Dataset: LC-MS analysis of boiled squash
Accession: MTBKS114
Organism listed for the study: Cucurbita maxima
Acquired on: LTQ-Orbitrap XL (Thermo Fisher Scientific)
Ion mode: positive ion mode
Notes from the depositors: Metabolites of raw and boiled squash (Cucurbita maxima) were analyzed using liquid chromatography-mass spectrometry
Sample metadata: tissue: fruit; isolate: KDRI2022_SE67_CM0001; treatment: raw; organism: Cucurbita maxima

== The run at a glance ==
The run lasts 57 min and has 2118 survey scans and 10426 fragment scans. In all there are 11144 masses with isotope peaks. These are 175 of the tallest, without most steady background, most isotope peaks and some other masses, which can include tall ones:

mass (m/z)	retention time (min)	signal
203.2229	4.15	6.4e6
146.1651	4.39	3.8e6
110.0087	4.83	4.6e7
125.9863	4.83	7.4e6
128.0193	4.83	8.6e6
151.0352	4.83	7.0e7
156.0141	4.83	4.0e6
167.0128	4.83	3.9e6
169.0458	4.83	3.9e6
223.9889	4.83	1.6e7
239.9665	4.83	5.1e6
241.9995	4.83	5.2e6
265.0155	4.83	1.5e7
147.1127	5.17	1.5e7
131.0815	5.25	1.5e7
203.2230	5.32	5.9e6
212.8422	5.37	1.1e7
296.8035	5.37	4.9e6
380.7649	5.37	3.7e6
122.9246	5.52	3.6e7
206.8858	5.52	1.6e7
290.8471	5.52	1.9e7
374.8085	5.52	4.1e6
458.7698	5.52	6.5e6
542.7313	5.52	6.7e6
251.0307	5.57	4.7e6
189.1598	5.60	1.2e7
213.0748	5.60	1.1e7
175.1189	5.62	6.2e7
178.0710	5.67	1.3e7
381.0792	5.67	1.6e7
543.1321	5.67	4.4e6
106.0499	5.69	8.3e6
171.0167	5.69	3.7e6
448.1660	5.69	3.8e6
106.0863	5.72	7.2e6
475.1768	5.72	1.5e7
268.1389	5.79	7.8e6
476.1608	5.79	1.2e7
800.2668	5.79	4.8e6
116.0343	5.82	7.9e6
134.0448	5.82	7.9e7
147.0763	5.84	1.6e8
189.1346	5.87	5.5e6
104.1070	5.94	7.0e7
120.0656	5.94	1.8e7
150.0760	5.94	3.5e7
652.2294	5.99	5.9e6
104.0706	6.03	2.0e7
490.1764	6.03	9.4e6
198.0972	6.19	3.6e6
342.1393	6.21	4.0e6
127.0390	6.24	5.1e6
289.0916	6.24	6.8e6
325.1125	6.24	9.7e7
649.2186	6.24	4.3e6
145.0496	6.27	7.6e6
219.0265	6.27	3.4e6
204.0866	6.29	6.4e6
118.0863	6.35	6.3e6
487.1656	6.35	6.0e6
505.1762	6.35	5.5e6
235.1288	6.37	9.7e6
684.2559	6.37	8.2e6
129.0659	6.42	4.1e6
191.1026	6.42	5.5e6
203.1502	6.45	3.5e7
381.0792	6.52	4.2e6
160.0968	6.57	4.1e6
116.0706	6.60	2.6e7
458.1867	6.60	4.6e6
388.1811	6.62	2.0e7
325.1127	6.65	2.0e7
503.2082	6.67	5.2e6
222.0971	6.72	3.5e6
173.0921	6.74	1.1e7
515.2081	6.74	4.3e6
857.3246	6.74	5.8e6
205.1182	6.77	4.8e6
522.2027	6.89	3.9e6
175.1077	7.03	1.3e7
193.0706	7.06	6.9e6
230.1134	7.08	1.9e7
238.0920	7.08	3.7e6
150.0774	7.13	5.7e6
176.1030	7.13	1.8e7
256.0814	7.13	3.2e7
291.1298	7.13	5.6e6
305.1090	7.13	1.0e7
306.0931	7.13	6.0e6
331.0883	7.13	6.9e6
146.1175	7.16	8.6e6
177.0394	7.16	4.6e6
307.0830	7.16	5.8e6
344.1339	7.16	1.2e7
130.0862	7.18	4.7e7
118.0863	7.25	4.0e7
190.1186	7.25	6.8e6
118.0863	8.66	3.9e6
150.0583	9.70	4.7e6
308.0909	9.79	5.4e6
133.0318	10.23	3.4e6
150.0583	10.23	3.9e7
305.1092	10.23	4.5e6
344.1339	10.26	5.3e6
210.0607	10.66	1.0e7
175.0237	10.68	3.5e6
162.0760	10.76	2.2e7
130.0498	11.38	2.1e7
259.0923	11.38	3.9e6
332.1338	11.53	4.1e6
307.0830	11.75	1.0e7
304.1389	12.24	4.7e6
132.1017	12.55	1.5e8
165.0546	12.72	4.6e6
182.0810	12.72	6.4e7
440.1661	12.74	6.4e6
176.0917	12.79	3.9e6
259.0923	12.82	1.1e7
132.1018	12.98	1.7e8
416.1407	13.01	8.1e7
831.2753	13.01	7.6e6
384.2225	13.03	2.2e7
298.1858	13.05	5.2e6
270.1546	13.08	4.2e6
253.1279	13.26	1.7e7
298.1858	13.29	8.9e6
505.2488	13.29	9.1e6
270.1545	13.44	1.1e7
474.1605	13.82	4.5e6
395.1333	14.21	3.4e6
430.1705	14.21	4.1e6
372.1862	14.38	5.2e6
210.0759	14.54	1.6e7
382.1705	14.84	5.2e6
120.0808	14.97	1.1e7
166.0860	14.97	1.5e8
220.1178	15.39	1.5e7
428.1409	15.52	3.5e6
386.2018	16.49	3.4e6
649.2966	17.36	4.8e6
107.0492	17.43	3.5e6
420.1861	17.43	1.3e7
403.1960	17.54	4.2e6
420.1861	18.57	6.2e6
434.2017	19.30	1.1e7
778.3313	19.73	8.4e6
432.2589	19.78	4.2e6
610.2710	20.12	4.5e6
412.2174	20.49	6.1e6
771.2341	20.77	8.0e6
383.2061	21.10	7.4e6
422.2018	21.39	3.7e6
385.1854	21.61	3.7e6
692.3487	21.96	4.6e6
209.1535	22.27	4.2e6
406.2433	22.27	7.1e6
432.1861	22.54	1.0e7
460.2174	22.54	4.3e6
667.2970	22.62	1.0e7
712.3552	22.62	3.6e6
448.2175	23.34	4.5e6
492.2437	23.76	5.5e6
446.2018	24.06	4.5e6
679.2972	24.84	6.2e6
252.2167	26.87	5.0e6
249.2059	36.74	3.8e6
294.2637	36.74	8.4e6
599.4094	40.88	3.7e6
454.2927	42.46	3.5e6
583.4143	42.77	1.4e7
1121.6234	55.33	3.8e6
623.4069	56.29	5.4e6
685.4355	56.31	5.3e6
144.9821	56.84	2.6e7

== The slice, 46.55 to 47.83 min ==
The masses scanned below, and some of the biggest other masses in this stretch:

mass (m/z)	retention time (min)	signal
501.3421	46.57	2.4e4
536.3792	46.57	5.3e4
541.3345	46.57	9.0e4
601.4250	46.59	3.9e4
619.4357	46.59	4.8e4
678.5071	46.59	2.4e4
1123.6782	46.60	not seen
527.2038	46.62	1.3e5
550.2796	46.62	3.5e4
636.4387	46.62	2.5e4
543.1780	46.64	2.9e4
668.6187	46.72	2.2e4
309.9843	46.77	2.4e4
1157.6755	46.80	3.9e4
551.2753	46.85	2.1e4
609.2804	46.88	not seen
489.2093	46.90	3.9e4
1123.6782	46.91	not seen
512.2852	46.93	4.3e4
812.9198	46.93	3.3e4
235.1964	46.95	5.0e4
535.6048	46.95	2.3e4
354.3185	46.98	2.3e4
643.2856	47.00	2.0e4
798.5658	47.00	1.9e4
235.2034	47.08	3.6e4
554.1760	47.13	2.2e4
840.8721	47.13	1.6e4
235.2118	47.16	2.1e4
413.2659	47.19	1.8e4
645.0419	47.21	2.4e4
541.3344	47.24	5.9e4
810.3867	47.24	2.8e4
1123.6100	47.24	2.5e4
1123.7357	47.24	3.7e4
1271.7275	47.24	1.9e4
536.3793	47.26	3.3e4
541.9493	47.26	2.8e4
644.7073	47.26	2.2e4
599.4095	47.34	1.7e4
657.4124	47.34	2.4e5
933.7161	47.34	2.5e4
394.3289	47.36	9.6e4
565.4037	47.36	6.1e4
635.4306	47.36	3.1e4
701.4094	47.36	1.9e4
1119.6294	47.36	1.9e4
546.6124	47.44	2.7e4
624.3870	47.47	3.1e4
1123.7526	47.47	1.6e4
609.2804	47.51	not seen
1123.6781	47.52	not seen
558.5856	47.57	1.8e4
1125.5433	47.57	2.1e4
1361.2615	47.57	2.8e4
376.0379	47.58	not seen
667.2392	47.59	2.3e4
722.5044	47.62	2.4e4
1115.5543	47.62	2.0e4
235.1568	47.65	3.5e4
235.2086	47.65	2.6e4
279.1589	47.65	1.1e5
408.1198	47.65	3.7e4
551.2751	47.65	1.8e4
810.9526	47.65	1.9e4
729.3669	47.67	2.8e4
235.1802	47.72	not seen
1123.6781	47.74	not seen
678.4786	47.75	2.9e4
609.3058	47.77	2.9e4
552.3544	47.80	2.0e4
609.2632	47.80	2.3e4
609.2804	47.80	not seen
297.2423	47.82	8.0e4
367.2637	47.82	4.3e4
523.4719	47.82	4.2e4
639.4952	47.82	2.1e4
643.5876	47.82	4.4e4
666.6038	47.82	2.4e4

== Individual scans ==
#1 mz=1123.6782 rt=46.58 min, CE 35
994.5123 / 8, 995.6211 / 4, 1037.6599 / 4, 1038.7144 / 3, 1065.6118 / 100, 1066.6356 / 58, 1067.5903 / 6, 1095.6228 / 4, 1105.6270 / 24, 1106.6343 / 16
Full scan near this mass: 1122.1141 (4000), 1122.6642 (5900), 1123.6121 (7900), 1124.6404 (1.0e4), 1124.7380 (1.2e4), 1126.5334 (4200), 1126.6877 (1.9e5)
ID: [M+Na]+ of C60H92N8O11; a weak lead is Aureobasidin A, CCC(C)C1NC(=O)C2CCCN2C(=O)C(Cc2ccccc2)N(C)C(=O)C(Cc2ccccc2)NC(=O)C(C(C)C)N(C)C(=O)C(C(C)CC)OC(=O)C(C(C)(C)O)N(C)C(=O)C(CC(C)C)NC(=O)C(C(C)C)N(C)C1=O or something close to it. A better scan would help confirm this.
Structure candidates for C60H92N8O11 [M+Na]+, most likely first: 14% Aureobasidin A, CCC(C)C1NC(=O)C2CCCN2C(=O)C(Cc2ccccc2)N(C)C(=O)C(Cc2ccccc2)NC(=O)C(C(C)C)N(C)C(=O)C(C(C)CC)OC(=O)C(C(C)(C)O)N(C)C(=O)C(CC(C)C)NC(=O)C(C(C)C)N(C)C1=O; 86% something else

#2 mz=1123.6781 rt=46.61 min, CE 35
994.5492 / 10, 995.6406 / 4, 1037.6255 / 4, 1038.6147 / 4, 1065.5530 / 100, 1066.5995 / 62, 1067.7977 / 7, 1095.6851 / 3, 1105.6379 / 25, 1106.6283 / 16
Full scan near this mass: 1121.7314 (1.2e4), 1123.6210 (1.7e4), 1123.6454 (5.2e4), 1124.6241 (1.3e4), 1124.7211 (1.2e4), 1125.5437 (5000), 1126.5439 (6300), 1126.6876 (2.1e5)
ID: Ion formula probably C60H92N8NaO11+. A better scan would help confirm this.

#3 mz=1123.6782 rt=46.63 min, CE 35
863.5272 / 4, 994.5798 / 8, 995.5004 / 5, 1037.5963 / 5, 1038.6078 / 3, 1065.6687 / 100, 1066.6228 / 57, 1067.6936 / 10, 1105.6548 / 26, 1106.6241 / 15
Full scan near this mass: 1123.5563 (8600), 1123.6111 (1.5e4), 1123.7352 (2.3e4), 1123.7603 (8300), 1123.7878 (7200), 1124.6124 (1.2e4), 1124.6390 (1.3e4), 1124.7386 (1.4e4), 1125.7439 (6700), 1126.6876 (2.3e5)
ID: [M+Na]+ of C60H92N8O11; a weak lead is Aureobasidin A, CCC(C)C1NC(=O)C2CCCN2C(=O)C(Cc2ccccc2)N(C)C(=O)C(Cc2ccccc2)NC(=O)C(C(C)C)N(C)C(=O)C(C(C)CC)OC(=O)C(C(C)(C)O)N(C)C(=O)C(CC(C)C)NC(=O)C(C(C)C)N(C)C1=O or something close to it. A better scan would help confirm this.
Structure candidates for C60H92N8O11 [M+Na]+, most likely first: 14% Aureobasidin A, CCC(C)C1NC(=O)C2CCCN2C(=O)C(Cc2ccccc2)N(C)C(=O)C(Cc2ccccc2)NC(=O)C(C(C)C)N(C)C(=O)C(C(C)CC)OC(=O)C(C(C)(C)O)N(C)C(=O)C(CC(C)C)NC(=O)C(C(C)C)N(C)C1=O; 86% something else
Assigned peaks: m/z 1066.6228 C57H85N7NaO11+ loss of C3H7N

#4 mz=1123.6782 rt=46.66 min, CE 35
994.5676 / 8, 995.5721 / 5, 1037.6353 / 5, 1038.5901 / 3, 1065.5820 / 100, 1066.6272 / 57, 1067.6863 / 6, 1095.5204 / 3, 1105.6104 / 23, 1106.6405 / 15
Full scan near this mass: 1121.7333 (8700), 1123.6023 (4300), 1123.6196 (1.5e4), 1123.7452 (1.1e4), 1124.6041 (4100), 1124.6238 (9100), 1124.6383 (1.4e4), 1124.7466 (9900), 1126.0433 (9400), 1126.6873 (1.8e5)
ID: Ion formula probably C60H92N8NaO11+. A better scan would help confirm this. Some main peaks are unassigned, so the spectrum may be mixed.

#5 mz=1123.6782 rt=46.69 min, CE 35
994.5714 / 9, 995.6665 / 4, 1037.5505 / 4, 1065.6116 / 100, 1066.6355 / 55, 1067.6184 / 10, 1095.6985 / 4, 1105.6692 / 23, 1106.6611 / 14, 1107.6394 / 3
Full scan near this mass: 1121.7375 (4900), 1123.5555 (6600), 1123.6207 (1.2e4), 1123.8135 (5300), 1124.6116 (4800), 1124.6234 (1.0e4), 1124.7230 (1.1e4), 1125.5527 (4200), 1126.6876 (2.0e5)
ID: [M+Na]+ of C60H92N8O11; a weak lead is Aureobasidin A, CCC(C)C1NC(=O)C2CCCN2C(=O)C(Cc2ccccc2)N(C)C(=O)C(Cc2ccccc2)NC(=O)C(C(C)C)N(C)C(=O)C(C(C)CC)OC(=O)C(C(C)(C)O)N(C)C(=O)C(CC(C)C)NC(=O)C(C(C)C)N(C)C1=O or something close to it. A better scan would help confirm this.
Structure candidates for C60H92N8O11 [M+Na]+, most likely first: 14% Aureobasidin A, CCC(C)C1NC(=O)C2CCCN2C(=O)C(Cc2ccccc2)N(C)C(=O)C(Cc2ccccc2)NC(=O)C(C(C)C)N(C)C(=O)C(C(C)CC)OC(=O)C(C(C)(C)O)N(C)C(=O)C(CC(C)C)NC(=O)C(C(C)C)N(C)C1=O; 86% something else
Assigned peaks: m/z 1105.6692 C60H90N8NaO10+ loss of H2O; m/z 1106.6611 C60H89N7NaO11+ loss of NH3

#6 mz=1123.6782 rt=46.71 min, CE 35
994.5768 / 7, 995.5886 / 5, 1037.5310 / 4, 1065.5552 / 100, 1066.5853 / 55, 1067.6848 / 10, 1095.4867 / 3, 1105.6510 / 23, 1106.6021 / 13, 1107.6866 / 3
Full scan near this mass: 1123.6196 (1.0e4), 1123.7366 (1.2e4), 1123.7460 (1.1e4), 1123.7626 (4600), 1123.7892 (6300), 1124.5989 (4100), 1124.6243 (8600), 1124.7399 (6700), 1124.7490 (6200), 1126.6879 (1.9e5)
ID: Ion formula probably C60H92N8NaO11+. A better scan would help confirm this. Some main peaks are unassigned, so the spectrum may be mixed.

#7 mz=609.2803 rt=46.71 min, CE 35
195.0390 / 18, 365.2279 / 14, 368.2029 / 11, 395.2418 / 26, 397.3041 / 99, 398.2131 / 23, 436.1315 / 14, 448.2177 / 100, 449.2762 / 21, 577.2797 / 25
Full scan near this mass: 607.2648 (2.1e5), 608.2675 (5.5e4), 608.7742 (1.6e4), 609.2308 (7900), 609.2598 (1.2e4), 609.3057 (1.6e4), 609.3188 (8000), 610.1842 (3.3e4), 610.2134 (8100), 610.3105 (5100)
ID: Tentatively Reserpine, COC(=O)C1C2CC3c4[nH]c5cc(OC)ccc5c4CCN3CC2CC(OC(=O)c2cc(OC)c(OC)c(OC)c2)C1OC (C33H40N2O9, [M+H]+). A better scan would help confirm this.
Structure candidates for C33H40N2O9 [M+H]+, most likely first: 50% Reserpine, COC(=O)C1C2CC3c4[nH]c5cc(OC)ccc5c4CCN3CC2CC(OC(=O)c2cc(OC)c(OC)c(OC)c2)C1OC; 6% Methoserpidine, COC(=O)C1C2CC3c4[nH]c5ccc(OC)cc5c4CCN3CC2CC(OC(=O)c2cc(OC)c(OC)c(OC)c2)C1OC; 44% something else
Assigned peaks: m/z 195.0390 C8H7N2O4+; m/z 368.2029 C26H26NO+; m/z 398.2131 C27H28NO2+

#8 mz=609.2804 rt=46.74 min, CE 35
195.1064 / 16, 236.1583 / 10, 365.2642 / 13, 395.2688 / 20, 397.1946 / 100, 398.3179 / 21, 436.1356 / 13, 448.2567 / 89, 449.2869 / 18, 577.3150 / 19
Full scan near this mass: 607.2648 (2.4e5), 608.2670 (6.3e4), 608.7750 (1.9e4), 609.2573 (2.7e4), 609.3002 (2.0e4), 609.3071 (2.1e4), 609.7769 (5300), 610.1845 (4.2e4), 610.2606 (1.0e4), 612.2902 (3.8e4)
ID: Tentatively Reserpine, COC(=O)C1C2CC3c4[nH]c5cc(OC)ccc5c4CCN3CC2CC(OC(=O)c2cc(OC)c(OC)c(OC)c2)C1OC (C33H40N2O9, [M+H]+). A better scan would help confirm this.
Structure candidates for C33H40N2O9 [M+H]+, most likely first: 50% Reserpine, COC(=O)C1C2CC3c4[nH]c5cc(OC)ccc5c4CCN3CC2CC(OC(=O)c2cc(OC)c(OC)c(OC)c2)C1OC; 21% Methoserpidine, COC(=O)C1C2CC3c4[nH]c5ccc(OC)cc5c4CCN3CC2CC(OC(=O)c2cc(OC)c(OC)c(OC)c2)C1OC; 29% something else
Assigned peaks: m/z 395.2688 C25H35N2O2+; m/z 436.1356 C24H22NO7+

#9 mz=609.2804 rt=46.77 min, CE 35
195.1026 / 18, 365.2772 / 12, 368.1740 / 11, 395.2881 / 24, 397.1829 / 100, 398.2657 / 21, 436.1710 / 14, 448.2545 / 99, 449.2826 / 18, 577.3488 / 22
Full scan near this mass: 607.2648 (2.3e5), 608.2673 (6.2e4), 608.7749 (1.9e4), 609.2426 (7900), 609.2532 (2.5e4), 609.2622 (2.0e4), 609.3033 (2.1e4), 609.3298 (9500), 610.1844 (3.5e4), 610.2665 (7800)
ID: Ion formula probably C33H41N2O9+. A better scan would help confirm this.

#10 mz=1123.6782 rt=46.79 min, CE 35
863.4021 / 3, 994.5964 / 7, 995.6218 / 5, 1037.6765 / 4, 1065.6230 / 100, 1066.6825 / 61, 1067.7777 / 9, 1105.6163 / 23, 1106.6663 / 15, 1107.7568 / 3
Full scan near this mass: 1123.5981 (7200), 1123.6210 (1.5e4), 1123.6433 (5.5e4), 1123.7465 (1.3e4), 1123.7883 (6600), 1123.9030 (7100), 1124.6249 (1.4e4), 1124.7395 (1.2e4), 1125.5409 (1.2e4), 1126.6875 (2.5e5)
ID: [M+Na]+ of C60H92N8O11; a weak lead is Aureobasidin A, CCC(C)C1NC(=O)C2CCCN2C(=O)C(Cc2ccccc2)N(C)C(=O)C(Cc2ccccc2)NC(=O)C(C(C)C)N(C)C(=O)C(C(C)CC)OC(=O)C(C(C)(C)O)N(C)C(=O)C(CC(C)C)NC(=O)C(C(C)C)N(C)C1=O or something close to it. A better scan would help confirm this.
Structure candidates for C60H92N8O11 [M+Na]+, most likely first: 14% Aureobasidin A, CCC(C)C1NC(=O)C2CCCN2C(=O)C(Cc2ccccc2)N(C)C(=O)C(Cc2ccccc2)NC(=O)C(C(C)C)N(C)C(=O)C(C(C)CC)OC(=O)C(C(C)(C)O)N(C)C(=O)C(CC(C)C)NC(=O)C(C(C)C)N(C)C1=O; 86% something else
Assigned peaks: m/z 1037.6765 C57H90N8NaO8+ loss of C3H2O3; m/z 1065.6230 C58H86N6NaO11+ loss of C2H6N2

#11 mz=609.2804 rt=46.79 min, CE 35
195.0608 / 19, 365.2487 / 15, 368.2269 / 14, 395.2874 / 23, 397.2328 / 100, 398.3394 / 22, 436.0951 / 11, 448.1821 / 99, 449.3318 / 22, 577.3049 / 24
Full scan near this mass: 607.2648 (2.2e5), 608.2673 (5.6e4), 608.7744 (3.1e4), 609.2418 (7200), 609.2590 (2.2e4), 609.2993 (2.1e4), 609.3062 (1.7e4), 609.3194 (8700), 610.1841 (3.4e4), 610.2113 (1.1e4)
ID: Ion formula probably C33H41N2O9+. A better scan would help confirm this.
Structure candidates for C33H40N2O9 [M+H]+, most likely first: 23% Reserpine, COC(=O)C1C2CC3c4[nH]c5cc(OC)ccc5c4CCN3CC2CC(OC(=O)c2cc(OC)c(OC)c(OC)c2)C1OC; 16% Methoserpidine, COC(=O)C1C2CC3c4[nH]c5ccc(OC)cc5c4CCN3CC2CC(OC(=O)c2cc(OC)c(OC)c(OC)c2)C1OC; 3% COC(=O)C1C2CC3c4[nH]c5cc(CO)ccc5c4CCN3CC2CC(OC(=O)c2cc(OC)c(OC)c(OC)c2)C1OC; 58% something else
Assigned peaks: m/z 195.0608 C5H11N2O6+; m/z 365.2487 C25H33O2+; m/z 397.2328 C20H33N2O6+

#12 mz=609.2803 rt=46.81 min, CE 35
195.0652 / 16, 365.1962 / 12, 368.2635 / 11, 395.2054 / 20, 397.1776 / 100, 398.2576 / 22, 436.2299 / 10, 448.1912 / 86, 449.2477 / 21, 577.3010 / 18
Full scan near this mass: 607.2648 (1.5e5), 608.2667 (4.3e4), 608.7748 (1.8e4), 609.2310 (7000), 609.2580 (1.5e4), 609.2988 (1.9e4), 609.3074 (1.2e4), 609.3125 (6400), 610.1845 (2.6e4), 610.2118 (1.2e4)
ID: Tentatively Reserpine, COC(=O)C1C2CC3c4[nH]c5cc(OC)ccc5c4CCN3CC2CC(OC(=O)c2cc(OC)c(OC)c(OC)c2)C1OC (C33H40N2O9, [M+H]+).
Structure candidates for C33H40N2O9 [M+H]+, most likely first: 57% Reserpine, COC(=O)C1C2CC3c4[nH]c5cc(OC)ccc5c4CCN3CC2CC(OC(=O)c2cc(OC)c(OC)c(OC)c2)C1OC; 25% Methoserpidine, COC(=O)C1C2CC3c4[nH]c5ccc(OC)cc5c4CCN3CC2CC(OC(=O)c2cc(OC)c(OC)c(OC)c2)C1OC; 3% COc1ccc2c3c([nH]c2c1)C1CC2C(CC(OC(=O)c4cc(OC)c(OC)c(OC)c4)C(OC)C2OC(C)=O)CN1CC3; 15% something else
Assigned peaks: m/z 195.0652 C10H11O4+; m/z 365.1962 C20H29O6+; m/z 448.1912 C30H26NO3+

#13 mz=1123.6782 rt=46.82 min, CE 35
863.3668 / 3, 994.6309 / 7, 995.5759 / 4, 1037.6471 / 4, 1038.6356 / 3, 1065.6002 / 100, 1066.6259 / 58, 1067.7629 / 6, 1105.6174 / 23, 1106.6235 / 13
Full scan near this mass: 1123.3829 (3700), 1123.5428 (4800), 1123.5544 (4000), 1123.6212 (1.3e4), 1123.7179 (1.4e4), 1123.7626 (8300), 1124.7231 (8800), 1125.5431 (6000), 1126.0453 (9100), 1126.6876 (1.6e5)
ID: [M+Na]+ of C60H92N8O11; a weak lead is Aureobasidin A, CCC(C)C1NC(=O)C2CCCN2C(=O)C(Cc2ccccc2)N(C)C(=O)C(Cc2ccccc2)NC(=O)C(C(C)C)N(C)C(=O)C(C(C)CC)OC(=O)C(C(C)(C)O)N(C)C(=O)C(CC(C)C)NC(=O)C(C(C)C)N(C)C1=O or something close to it. A better scan would help confirm this.
Structure candidates for C60H92N8O11 [M+Na]+, most likely first: 14% Aureobasidin A, CCC(C)C1NC(=O)C2CCCN2C(=O)C(Cc2ccccc2)N(C)C(=O)C(Cc2ccccc2)NC(=O)C(C(C)C)N(C)C(=O)C(C(C)CC)OC(=O)C(C(C)(C)O)N(C)C(=O)C(CC(C)C)NC(=O)C(C(C)C)N(C)C1=O; 86% something else
Assigned peaks: m/z 994.6309 C55H85N7NaO8+; m/z 1065.6002 C56H82N8NaO11+ loss of C4H10; m/z 1066.6259 C57H85N7NaO11+ loss of C3H7N

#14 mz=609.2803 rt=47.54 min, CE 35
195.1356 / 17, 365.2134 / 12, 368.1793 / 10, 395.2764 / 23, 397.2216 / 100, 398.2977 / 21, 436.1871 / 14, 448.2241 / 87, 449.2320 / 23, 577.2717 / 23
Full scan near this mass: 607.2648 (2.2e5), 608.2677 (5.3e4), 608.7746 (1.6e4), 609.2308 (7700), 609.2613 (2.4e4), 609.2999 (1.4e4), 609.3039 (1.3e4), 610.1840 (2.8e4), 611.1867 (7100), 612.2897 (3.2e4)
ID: Likely Reserpine, COC(=O)C1C2CC3c4[nH]c5cc(OC)ccc5c4CCN3CC2CC(OC(=O)c2cc(OC)c(OC)c(OC)c2)C1OC or a close isomer (C33H40N2O9, [M+H]+). A better scan would help confirm this.
Structure candidates for C33H40N2O9 [M+H]+, most likely first: 40% Reserpine, COC(=O)C1C2CC3c4[nH]c5cc(OC)ccc5c4CCN3CC2CC(OC(=O)c2cc(OC)c(OC)c(OC)c2)C1OC; 15% Methoserpidine, COC(=O)C1C2CC3c4[nH]c5ccc(OC)cc5c4CCN3CC2CC(OC(=O)c2cc(OC)c(OC)c(OC)c2)C1OC; 45% something else
Assigned peaks: m/z 195.1356 C7H19N2O4+

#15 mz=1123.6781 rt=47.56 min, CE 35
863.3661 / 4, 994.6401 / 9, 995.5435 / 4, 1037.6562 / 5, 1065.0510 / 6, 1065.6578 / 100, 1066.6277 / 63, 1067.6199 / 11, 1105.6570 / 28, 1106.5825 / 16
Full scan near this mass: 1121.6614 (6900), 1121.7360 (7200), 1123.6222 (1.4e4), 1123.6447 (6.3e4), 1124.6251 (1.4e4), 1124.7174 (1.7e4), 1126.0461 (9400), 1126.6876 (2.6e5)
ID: [M+Na]+ of C60H92N8O11; a weak lead is Aureobasidin A, CCC(C)C1NC(=O)C2CCCN2C(=O)C(Cc2ccccc2)N(C)C(=O)C(Cc2ccccc2)NC(=O)C(C(C)C)N(C)C(=O)C(C(C)CC)OC(=O)C(C(C)(C)O)N(C)C(=O)C(CC(C)C)NC(=O)C(C(C)C)N(C)C1=O or something close to it. A better scan would help confirm this.
Structure candidates for C60H92N8O11 [M+Na]+, most likely first: 14% Aureobasidin A, CCC(C)C1NC(=O)C2CCCN2C(=O)C(Cc2ccccc2)N(C)C(=O)C(Cc2ccccc2)NC(=O)C(C(C)C)N(C)C(=O)C(C(C)CC)OC(=O)C(C(C)(C)O)N(C)C(=O)C(CC(C)C)NC(=O)C(C(C)C)N(C)C1=O; 86% something else
Assigned peaks: m/z 995.5435 C53H76N6NaO11+; m/z 1066.6277 C57H85N7NaO11+ loss of C3H7N; m/z 1067.6199 C56H84N8NaO11+ loss of C4H8; m/z 1105.6570 C60H90N8NaO10+ loss of H2O

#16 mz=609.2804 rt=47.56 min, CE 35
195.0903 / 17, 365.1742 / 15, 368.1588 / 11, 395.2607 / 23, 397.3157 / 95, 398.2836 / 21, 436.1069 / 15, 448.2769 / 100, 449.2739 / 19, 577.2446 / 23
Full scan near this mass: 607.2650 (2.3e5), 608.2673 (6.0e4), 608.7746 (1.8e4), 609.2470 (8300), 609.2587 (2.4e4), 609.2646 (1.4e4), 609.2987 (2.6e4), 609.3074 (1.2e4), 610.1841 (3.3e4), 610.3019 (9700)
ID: Ion formula probably C33H41N2O9+. A better scan would help confirm this. Some main peaks are unassigned, so the spectrum may be mixed.

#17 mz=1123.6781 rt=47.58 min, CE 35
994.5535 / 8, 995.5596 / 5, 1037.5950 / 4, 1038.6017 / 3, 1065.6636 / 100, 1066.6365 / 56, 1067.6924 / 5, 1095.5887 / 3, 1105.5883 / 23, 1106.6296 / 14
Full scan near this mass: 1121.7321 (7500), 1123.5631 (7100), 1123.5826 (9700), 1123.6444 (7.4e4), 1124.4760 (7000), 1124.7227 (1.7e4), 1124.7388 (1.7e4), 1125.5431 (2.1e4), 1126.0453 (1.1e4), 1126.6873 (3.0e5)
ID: [M+Na]+ of C60H92N8O11; a weak lead is Aureobasidin A, CCC(C)C1NC(=O)C2CCCN2C(=O)C(Cc2ccccc2)N(C)C(=O)C(Cc2ccccc2)NC(=O)C(C(C)C)N(C)C(=O)C(C(C)CC)OC(=O)C(C(C)(C)O)N(C)C(=O)C(CC(C)C)NC(=O)C(C(C)C)N(C)C1=O or something close to it. A better scan would help confirm this.
Structure candidates for C60H92N8O11 [M+Na]+, most likely first: 14% Aureobasidin A, CCC(C)C1NC(=O)C2CCCN2C(=O)C(Cc2ccccc2)N(C)C(=O)C(Cc2ccccc2)NC(=O)C(C(C)C)N(C)C(=O)C(C(C)CC)OC(=O)C(C(C)(C)O)N(C)C(=O)C(CC(C)C)NC(=O)C(C(C)C)N(C)C1=O; 86% something else
Assigned peaks: m/z 1066.6365 C59H89N5NaO11+ loss of CH3N3

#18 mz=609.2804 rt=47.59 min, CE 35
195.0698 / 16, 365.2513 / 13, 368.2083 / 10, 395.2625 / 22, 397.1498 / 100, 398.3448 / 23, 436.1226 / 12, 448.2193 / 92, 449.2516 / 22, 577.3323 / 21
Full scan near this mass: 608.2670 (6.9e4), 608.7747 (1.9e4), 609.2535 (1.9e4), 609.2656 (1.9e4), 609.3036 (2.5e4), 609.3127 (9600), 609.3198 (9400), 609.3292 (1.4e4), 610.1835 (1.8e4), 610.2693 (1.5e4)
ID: Tentatively Reserpine, COC(=O)C1C2CC3c4[nH]c5cc(OC)ccc5c4CCN3CC2CC(OC(=O)c2cc(OC)c(OC)c(OC)c2)C1OC (C33H40N2O9, [M+H]+). A better scan would help confirm this.
Structure candidates for C33H40N2O9 [M+H]+, most likely first: 52% Reserpine, COC(=O)C1C2CC3c4[nH]c5cc(OC)ccc5c4CCN3CC2CC(OC(=O)c2cc(OC)c(OC)c(OC)c2)C1OC; 11% Methoserpidine, COC(=O)C1C2CC3c4[nH]c5ccc(OC)cc5c4CCN3CC2CC(OC(=O)c2cc(OC)c(OC)c(OC)c2)C1OC; 3% COC(=O)C1C2CC3c4[nH]c5cc(CO)ccc5c4CCN3CC2CC(OC(=O)c2cc(OC)c(OC)c(OC)c2)C1OC; 34% something else
Assigned peaks: m/z 368.2083 C19H30NO6+; m/z 397.1498 C19H25O9+

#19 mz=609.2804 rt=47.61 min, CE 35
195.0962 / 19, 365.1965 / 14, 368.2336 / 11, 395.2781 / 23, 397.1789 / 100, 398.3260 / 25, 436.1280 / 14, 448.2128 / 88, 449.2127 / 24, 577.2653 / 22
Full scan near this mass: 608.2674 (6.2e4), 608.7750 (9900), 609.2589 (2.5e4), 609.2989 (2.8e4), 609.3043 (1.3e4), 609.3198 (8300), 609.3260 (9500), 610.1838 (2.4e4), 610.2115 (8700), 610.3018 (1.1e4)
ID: Tentatively Reserpine, COC(=O)C1C2CC3c4[nH]c5cc(OC)ccc5c4CCN3CC2CC(OC(=O)c2cc(OC)c(OC)c(OC)c2)C1OC (C33H40N2O9, [M+H]+). A better scan would help confirm this.
Structure candidates for C33H40N2O9 [M+H]+, most likely first: 57% Reserpine, COC(=O)C1C2CC3c4[nH]c5cc(OC)ccc5c4CCN3CC2CC(OC(=O)c2cc(OC)c(OC)c(OC)c2)C1OC; 15% Methoserpidine, COC(=O)C1C2CC3c4[nH]c5ccc(OC)cc5c4CCN3CC2CC(OC(=O)c2cc(OC)c(OC)c(OC)c2)C1OC; 28% something else
Assigned peaks: m/z 195.0962 C6H15N2O5+; m/z 365.1965 C20H29O6+; m/z 448.2128 C27H30NO5+

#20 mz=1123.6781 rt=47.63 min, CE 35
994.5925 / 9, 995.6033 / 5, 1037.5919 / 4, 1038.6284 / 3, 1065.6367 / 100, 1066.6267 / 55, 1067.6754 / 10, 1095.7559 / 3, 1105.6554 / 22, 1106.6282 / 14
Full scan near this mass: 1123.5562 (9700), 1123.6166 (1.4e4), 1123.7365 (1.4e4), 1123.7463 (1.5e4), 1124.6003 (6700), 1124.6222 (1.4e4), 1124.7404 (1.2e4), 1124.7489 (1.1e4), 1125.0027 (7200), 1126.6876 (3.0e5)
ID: Ion formula probably C60H92N8NaO11+.
Assigned peaks: m/z 1037.5919 C56H82N6NaO11+ loss of C4H10N2; m/z 1066.6267 C57H85N7NaO11+ loss of C3H7N

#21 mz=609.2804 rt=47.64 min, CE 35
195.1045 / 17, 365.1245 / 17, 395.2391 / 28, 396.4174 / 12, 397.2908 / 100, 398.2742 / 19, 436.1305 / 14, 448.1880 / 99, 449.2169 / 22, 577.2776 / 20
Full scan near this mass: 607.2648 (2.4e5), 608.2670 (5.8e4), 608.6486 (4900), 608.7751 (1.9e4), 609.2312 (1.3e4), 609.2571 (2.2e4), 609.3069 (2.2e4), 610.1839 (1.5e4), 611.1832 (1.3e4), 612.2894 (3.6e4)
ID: Tentatively Reserpine, COC(=O)C1C2CC3c4[nH]c5cc(OC)ccc5c4CCN3CC2CC(OC(=O)c2cc(OC)c(OC)c(OC)c2)C1OC (C33H40N2O9, [M+H]+). A better scan would help confirm this.
Structure candidates for C33H40N2O9 [M+H]+, most likely first: 51% Reserpine, COC(=O)C1C2CC3c4[nH]c5cc(OC)ccc5c4CCN3CC2CC(OC(=O)c2cc(OC)c(OC)c(OC)c2)C1OC; 3% Methoserpidine, COC(=O)C1C2CC3c4[nH]c5ccc(OC)cc5c4CCN3CC2CC(OC(=O)c2cc(OC)c(OC)c(OC)c2)C1OC; 46% something else
Assigned peaks: m/z 365.1245 C18H21O8+; m/z 397.2908 C30H37+; m/z 449.2169 C24H33O8+

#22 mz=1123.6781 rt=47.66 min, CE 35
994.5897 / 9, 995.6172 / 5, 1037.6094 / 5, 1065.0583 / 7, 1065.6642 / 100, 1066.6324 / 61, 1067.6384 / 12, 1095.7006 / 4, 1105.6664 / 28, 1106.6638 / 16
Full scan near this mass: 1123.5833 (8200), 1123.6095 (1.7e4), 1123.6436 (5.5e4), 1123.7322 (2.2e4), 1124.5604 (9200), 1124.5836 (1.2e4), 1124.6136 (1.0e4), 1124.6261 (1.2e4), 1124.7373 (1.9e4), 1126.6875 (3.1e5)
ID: [M+Na]+ of C60H92N8O11; a weak lead is Aureobasidin A, CCC(C)C1NC(=O)C2CCCN2C(=O)C(Cc2ccccc2)N(C)C(=O)C(Cc2ccccc2)NC(=O)C(C(C)C)N(C)C(=O)C(C(C)CC)OC(=O)C(C(C)(C)O)N(C)C(=O)C(CC(C)C)NC(=O)C(C(C)C)N(C)C1=O or something close to it. A better scan would help confirm this.
Structure candidates for C60H92N8O11 [M+Na]+, most likely first: 14% Aureobasidin A, CCC(C)C1NC(=O)C2CCCN2C(=O)C(Cc2ccccc2)N(C)C(=O)C(Cc2ccccc2)NC(=O)C(C(C)C)N(C)C(=O)C(C(C)CC)OC(=O)C(C(C)(C)O)N(C)C(=O)C(CC(C)C)NC(=O)C(C(C)C)N(C)C1=O; 86% something else
Assigned peaks: m/z 1105.6664 C60H90N8NaO10+ loss of H2O

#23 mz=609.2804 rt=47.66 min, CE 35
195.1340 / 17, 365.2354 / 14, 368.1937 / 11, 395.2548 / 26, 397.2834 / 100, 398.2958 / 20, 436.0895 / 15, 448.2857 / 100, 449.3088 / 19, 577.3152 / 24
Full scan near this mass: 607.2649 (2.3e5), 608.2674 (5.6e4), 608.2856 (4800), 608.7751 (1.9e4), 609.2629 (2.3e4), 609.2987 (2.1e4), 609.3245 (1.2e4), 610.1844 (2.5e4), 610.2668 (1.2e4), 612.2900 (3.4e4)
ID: Tentatively Reserpine, COC(=O)C1C2CC3c4[nH]c5cc(OC)ccc5c4CCN3CC2CC(OC(=O)c2cc(OC)c(OC)c(OC)c2)C1OC (C33H40N2O9, [M+H]+). A better scan would help confirm this.
Structure candidates for C33H40N2O9 [M+H]+, most likely first: 50% Reserpine, COC(=O)C1C2CC3c4[nH]c5cc(OC)ccc5c4CCN3CC2CC(OC(=O)c2cc(OC)c(OC)c(OC)c2)C1OC; 17% Methoserpidine, COC(=O)C1C2CC3c4[nH]c5ccc(OC)cc5c4CCN3CC2CC(OC(=O)c2cc(OC)c(OC)c(OC)c2)C1OC; 33% something else
Assigned peaks: m/z 195.1340 C7H19N2O4+; m/z 368.1937 C15H30NO9+; m/z 397.2834 C25H37N2O2+; m/z 448.2857 C29H38NO3+; m/z 449.3088 C30H41O3+

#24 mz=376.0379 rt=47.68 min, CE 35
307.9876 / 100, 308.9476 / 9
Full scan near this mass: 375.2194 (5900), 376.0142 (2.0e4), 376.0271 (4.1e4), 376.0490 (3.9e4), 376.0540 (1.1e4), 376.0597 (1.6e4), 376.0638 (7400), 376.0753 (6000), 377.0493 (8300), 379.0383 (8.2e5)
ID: Tentatively Prochloraz, CCCN(CCOc1c(Cl)cc(Cl)cc1Cl)C(=O)n1ccnc1 (C15H16Cl3N3O2, [M+H]+). Class: Phenol ethers. A better scan would help confirm this.
Structure candidates for C15H16Cl3N3O2 [M+H]+, most likely first: 68% Prochloraz, CCCN(CCOc1c(Cl)cc(Cl)cc1Cl)C(=O)n1ccnc1; 32% something else

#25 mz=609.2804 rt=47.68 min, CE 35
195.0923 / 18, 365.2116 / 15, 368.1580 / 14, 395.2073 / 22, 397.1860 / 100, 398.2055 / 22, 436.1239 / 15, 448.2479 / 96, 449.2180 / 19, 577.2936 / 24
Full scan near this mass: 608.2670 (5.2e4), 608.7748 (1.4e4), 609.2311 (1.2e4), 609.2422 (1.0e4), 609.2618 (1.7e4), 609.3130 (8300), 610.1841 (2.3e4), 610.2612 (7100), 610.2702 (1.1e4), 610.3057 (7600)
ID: Tentatively Reserpine, COC(=O)C1C2CC3c4[nH]c5cc(OC)ccc5c4CCN3CC2CC(OC(=O)c2cc(OC)c(OC)c(OC)c2)C1OC (C33H40N2O9, [M+H]+). A better scan would help confirm this.
Structure candidates for C33H40N2O9 [M+H]+, most likely first: 51% Reserpine, COC(=O)C1C2CC3c4[nH]c5cc(OC)ccc5c4CCN3CC2CC(OC(=O)c2cc(OC)c(OC)c(OC)c2)C1OC; 23% Methoserpidine, COC(=O)C1C2CC3c4[nH]c5ccc(OC)cc5c4CCN3CC2CC(OC(=O)c2cc(OC)c(OC)c(OC)c2)C1OC; 26% something else
Assigned peaks: m/z 195.0923 C13H11N2+; m/z 365.2116 C24H29O3+; m/z 395.2073 C21H31O7+; m/z 397.1860 C20H29O8+; m/z 448.2479 C28H34NO4+

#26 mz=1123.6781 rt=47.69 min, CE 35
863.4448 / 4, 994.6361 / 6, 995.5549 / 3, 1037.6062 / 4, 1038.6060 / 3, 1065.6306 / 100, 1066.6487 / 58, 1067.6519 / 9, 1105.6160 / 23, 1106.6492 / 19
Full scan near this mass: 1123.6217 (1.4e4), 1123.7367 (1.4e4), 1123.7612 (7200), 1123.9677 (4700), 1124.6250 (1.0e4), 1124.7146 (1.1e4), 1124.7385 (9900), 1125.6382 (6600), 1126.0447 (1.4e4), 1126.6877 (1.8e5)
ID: [M+Na]+ of C60H92N8O11; a weak lead is Aureobasidin A, CCC(C)C1NC(=O)C2CCCN2C(=O)C(Cc2ccccc2)N(C)C(=O)C(Cc2ccccc2)NC(=O)C(C(C)C)N(C)C(=O)C(C(C)CC)OC(=O)C(C(C)(C)O)N(C)C(=O)C(CC(C)C)NC(=O)C(C(C)C)N(C)C1=O or something close to it. A better scan would help confirm this.
Structure candidates for C60H92N8O11 [M+Na]+, most likely first: 14% Aureobasidin A, CCC(C)C1NC(=O)C2CCCN2C(=O)C(Cc2ccccc2)N(C)C(=O)C(Cc2ccccc2)NC(=O)C(C(C)C)N(C)C(=O)C(C(C)CC)OC(=O)C(C(C)(C)O)N(C)C(=O)C(CC(C)C)NC(=O)C(C(C)C)N(C)C1=O; 86% something else
Assigned peaks: m/z 994.6361 C55H85N7NaO8+; m/z 1106.6492 C60H89N7NaO11+ loss of NH3

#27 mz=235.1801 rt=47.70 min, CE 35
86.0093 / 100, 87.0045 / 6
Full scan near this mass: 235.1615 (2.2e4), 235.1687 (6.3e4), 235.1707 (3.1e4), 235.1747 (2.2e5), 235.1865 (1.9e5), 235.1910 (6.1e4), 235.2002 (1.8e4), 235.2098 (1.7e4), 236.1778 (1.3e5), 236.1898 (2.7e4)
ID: Ion formula probably C14H23N2O+. Some main peaks are unassigned, so the spectrum may be mixed.

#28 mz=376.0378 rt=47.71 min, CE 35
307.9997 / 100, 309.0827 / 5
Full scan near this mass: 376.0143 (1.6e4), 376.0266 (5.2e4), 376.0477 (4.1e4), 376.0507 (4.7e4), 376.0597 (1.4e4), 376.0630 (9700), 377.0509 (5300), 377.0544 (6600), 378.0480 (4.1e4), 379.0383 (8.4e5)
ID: Likely Prochloraz, CCCN(CCOc1c(Cl)cc(Cl)cc1Cl)C(=O)n1ccnc1 or a close isomer (C15H16Cl3N3O2, [M+H]+).
Structure candidates for C15H16Cl3N3O2 [M+H]+, most likely first: 44% Prochloraz, CCCN(CCOc1c(Cl)cc(Cl)cc1Cl)C(=O)n1ccnc1; 56% something else
Assigned peaks: m/z 307.9997 C12H13Cl3NO2+ loss of C3H4N2

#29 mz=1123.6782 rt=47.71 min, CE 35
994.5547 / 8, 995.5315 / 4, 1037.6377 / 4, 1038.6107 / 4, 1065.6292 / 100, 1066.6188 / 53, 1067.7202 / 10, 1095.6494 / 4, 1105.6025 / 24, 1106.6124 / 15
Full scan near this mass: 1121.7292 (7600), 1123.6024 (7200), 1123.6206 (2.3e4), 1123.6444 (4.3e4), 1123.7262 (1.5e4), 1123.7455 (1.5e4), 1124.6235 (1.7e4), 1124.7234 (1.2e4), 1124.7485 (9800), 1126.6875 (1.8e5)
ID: [M+Na]+ of C60H92N8O11; a weak lead is Aureobasidin A, CCC(C)C1NC(=O)C2CCCN2C(=O)C(Cc2ccccc2)N(C)C(=O)C(Cc2ccccc2)NC(=O)C(C(C)C)N(C)C(=O)C(C(C)CC)OC(=O)C(C(C)(C)O)N(C)C(=O)C(CC(C)C)NC(=O)C(C(C)C)N(C)C1=O or something close to it.
Structure candidates for C60H92N8O11 [M+Na]+, most likely first: 11% Aureobasidin A, CCC(C)C1NC(=O)C2CCCN2C(=O)C(Cc2ccccc2)N(C)C(=O)C(Cc2ccccc2)NC(=O)C(C(C)C)N(C)C(=O)C(C(C)CC)OC(=O)C(C(C)(C)O)N(C)C(=O)C(CC(C)C)NC(=O)C(C(C)C)N(C)C1=O; 89% something else
Assigned peaks: m/z 1066.6188 C57H85N7NaO11+ loss of C3H7N

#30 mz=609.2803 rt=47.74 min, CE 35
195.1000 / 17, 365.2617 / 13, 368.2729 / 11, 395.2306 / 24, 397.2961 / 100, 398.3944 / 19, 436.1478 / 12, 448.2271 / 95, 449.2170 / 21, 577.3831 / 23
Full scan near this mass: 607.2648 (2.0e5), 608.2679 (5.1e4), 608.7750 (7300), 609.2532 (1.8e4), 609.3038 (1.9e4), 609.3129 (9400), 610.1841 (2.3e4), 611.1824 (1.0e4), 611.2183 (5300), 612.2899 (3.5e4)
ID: Ion formula probably C33H41N2O9+. A better scan would help confirm this.
Assigned peaks: m/z 195.1000 C11H15O3+; m/z 448.2271 C31H30NO2+; m/z 449.2170 C24H33O8+

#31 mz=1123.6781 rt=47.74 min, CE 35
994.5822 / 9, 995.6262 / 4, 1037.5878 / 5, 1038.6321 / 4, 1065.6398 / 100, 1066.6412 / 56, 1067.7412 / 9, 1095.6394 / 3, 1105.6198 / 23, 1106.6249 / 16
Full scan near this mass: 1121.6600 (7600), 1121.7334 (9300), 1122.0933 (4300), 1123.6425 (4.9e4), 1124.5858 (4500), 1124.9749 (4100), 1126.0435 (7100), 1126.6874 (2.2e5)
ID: Ion formula probably C60H92N8NaO11+.

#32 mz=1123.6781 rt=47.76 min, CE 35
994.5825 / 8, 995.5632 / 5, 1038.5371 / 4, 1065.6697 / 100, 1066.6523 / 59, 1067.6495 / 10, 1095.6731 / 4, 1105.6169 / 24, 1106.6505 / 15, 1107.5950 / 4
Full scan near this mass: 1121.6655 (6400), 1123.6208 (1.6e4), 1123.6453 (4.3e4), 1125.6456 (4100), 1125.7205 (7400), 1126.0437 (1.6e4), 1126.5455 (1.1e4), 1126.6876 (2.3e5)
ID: [M+Na]+ of C60H92N8O11; a weak lead is Aureobasidin A, CCC(C)C1NC(=O)C2CCCN2C(=O)C(Cc2ccccc2)N(C)C(=O)C(Cc2ccccc2)NC(=O)C(C(C)C)N(C)C(=O)C(C(C)CC)OC(=O)C(C(C)(C)O)N(C)C(=O)C(CC(C)C)NC(=O)C(C(C)C)N(C)C1=O or something close to it. A better scan would help confirm this.
Structure candidates for C60H92N8O11 [M+Na]+, most likely first: 14% Aureobasidin A, CCC(C)C1NC(=O)C2CCCN2C(=O)C(Cc2ccccc2)N(C)C(=O)C(Cc2ccccc2)NC(=O)C(C(C)C)N(C)C(=O)C(C(C)CC)OC(=O)C(C(C)(C)O)N(C)C(=O)C(CC(C)C)NC(=O)C(C(C)C)N(C)C1=O; 86% something else
Assigned peaks: m/z 1106.6505 C60H89N7NaO11+ loss of NH3

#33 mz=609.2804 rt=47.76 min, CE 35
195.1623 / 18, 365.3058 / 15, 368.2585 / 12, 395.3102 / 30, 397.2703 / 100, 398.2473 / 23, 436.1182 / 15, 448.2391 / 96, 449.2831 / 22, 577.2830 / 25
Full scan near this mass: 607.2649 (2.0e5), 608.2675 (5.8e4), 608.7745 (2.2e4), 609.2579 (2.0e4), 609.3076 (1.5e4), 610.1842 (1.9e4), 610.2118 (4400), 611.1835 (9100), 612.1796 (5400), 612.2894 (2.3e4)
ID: Ion formula probably C33H41N2O9+. A better scan would help confirm this.
Assigned peaks: m/z 368.2585 C24H34NO2+; m/z 398.2473 C28H32NO+; m/z 449.2831 C28H37N2O3+

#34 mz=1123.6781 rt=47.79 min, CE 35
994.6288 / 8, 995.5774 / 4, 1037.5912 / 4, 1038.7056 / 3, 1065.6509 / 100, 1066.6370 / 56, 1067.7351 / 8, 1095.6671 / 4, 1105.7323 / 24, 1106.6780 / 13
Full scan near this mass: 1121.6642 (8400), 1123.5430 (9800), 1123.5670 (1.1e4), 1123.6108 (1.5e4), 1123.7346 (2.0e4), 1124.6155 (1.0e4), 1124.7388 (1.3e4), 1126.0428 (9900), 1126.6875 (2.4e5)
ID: Ion formula probably C60H92N8NaO11+. A better scan would help confirm this.

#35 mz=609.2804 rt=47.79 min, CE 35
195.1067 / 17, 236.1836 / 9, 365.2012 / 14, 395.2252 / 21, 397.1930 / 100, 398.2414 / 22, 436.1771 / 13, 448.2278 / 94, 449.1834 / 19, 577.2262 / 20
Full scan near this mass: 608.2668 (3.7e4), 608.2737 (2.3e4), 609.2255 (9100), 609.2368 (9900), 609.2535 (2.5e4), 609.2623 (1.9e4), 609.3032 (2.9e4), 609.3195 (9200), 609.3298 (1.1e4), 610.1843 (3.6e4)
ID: Tentatively Reserpine, COC(=O)C1C2CC3c4[nH]c5cc(OC)ccc5c4CCN3CC2CC(OC(=O)c2cc(OC)c(OC)c(OC)c2)C1OC (C33H40N2O9, [M+H]+). A better scan would help confirm this.
Structure candidates for C33H40N2O9 [M+H]+, most likely first: 56% Reserpine, COC(=O)C1C2CC3c4[nH]c5cc(OC)ccc5c4CCN3CC2CC(OC(=O)c2cc(OC)c(OC)c(OC)c2)C1OC; 14% Methoserpidine, COC(=O)C1C2CC3c4[nH]c5ccc(OC)cc5c4CCN3CC2CC(OC(=O)c2cc(OC)c(OC)c(OC)c2)C1OC; 30% something else
Assigned peaks: m/z 236.1836 C11H26NO4+; m/z 365.2012 C26H25N2+; m/z 436.1771 C25H26NO6+; m/z 448.2278 C31H30NO2+

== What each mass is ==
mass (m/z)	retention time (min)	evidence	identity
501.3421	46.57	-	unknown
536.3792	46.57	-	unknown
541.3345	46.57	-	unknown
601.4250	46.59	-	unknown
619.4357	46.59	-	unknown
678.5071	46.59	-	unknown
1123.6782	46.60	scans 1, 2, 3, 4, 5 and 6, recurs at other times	tentatively Aureobasidin A or an isomer, C60H92N8O11 [M+Na]+ (not in the survey scan, so doubtful) (perhaps background, or a peak's tail)
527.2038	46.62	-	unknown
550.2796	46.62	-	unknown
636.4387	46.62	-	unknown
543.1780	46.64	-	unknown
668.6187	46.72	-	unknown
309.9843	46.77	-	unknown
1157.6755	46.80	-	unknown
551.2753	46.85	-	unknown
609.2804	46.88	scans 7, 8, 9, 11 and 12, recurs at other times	tentatively Reserpine, C33H40N2O9 [M+H]+, often an added standard (not in the survey scan, so doubtful) (perhaps background, or a peak's tail)
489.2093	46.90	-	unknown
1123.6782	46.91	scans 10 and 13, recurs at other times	tentatively Aureobasidin A or an isomer, C60H92N8O11 [M+Na]+ (not in the survey scan, so doubtful) (perhaps background, or a peak's tail)
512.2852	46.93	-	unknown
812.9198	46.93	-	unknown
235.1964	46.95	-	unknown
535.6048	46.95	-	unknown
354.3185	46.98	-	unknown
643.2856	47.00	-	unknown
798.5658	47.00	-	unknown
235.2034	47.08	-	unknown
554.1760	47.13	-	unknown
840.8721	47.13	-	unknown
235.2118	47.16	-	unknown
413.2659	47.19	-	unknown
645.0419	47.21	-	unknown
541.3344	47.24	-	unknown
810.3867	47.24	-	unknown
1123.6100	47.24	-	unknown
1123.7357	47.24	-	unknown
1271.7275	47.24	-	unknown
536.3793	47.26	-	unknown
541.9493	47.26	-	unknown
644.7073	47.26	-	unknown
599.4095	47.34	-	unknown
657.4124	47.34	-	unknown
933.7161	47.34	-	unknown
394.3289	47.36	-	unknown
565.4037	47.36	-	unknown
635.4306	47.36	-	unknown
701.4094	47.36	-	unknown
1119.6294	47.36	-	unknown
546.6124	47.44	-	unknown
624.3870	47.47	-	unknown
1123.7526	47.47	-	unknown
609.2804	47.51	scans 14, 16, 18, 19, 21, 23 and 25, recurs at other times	likely Reserpine or an isomer, C33H40N2O9 [M+H]+, often an added standard (not in the survey scan, so doubtful) (perhaps background, or a peak's tail)
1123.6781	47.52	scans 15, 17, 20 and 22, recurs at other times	tentatively Aureobasidin A or an isomer, C60H92N8O11 [M+Na]+ (not in the survey scan, so doubtful) (perhaps background, or a peak's tail)
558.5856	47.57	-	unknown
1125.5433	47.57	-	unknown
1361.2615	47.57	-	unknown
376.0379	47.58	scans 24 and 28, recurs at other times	likely Prochloraz or an isomer, C15H16Cl3N3O2 [M+H]+ (not in the survey scan, so doubtful) (perhaps background, or a peak's tail)
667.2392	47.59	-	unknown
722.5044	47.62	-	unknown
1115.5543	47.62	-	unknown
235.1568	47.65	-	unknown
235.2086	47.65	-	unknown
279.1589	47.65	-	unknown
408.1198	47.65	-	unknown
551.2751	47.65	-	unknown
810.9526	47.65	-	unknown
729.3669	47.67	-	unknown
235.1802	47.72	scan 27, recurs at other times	tentatively C14H23N2O+ (the spectrum may be mixed) (not in the survey scan, so doubtful) (perhaps background, or a peak's tail)
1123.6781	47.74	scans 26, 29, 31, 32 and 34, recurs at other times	tentatively Aureobasidin A or an isomer, C60H92N8O11 [M+Na]+ (not in the survey scan, so doubtful) (perhaps background, or a peak's tail)
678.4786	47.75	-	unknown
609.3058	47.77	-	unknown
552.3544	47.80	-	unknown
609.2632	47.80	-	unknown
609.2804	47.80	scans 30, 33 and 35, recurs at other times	tentatively Reserpine, C33H40N2O9 [M+H]+, often an added standard (not in the survey scan, so doubtful) (perhaps background, or a peak's tail)
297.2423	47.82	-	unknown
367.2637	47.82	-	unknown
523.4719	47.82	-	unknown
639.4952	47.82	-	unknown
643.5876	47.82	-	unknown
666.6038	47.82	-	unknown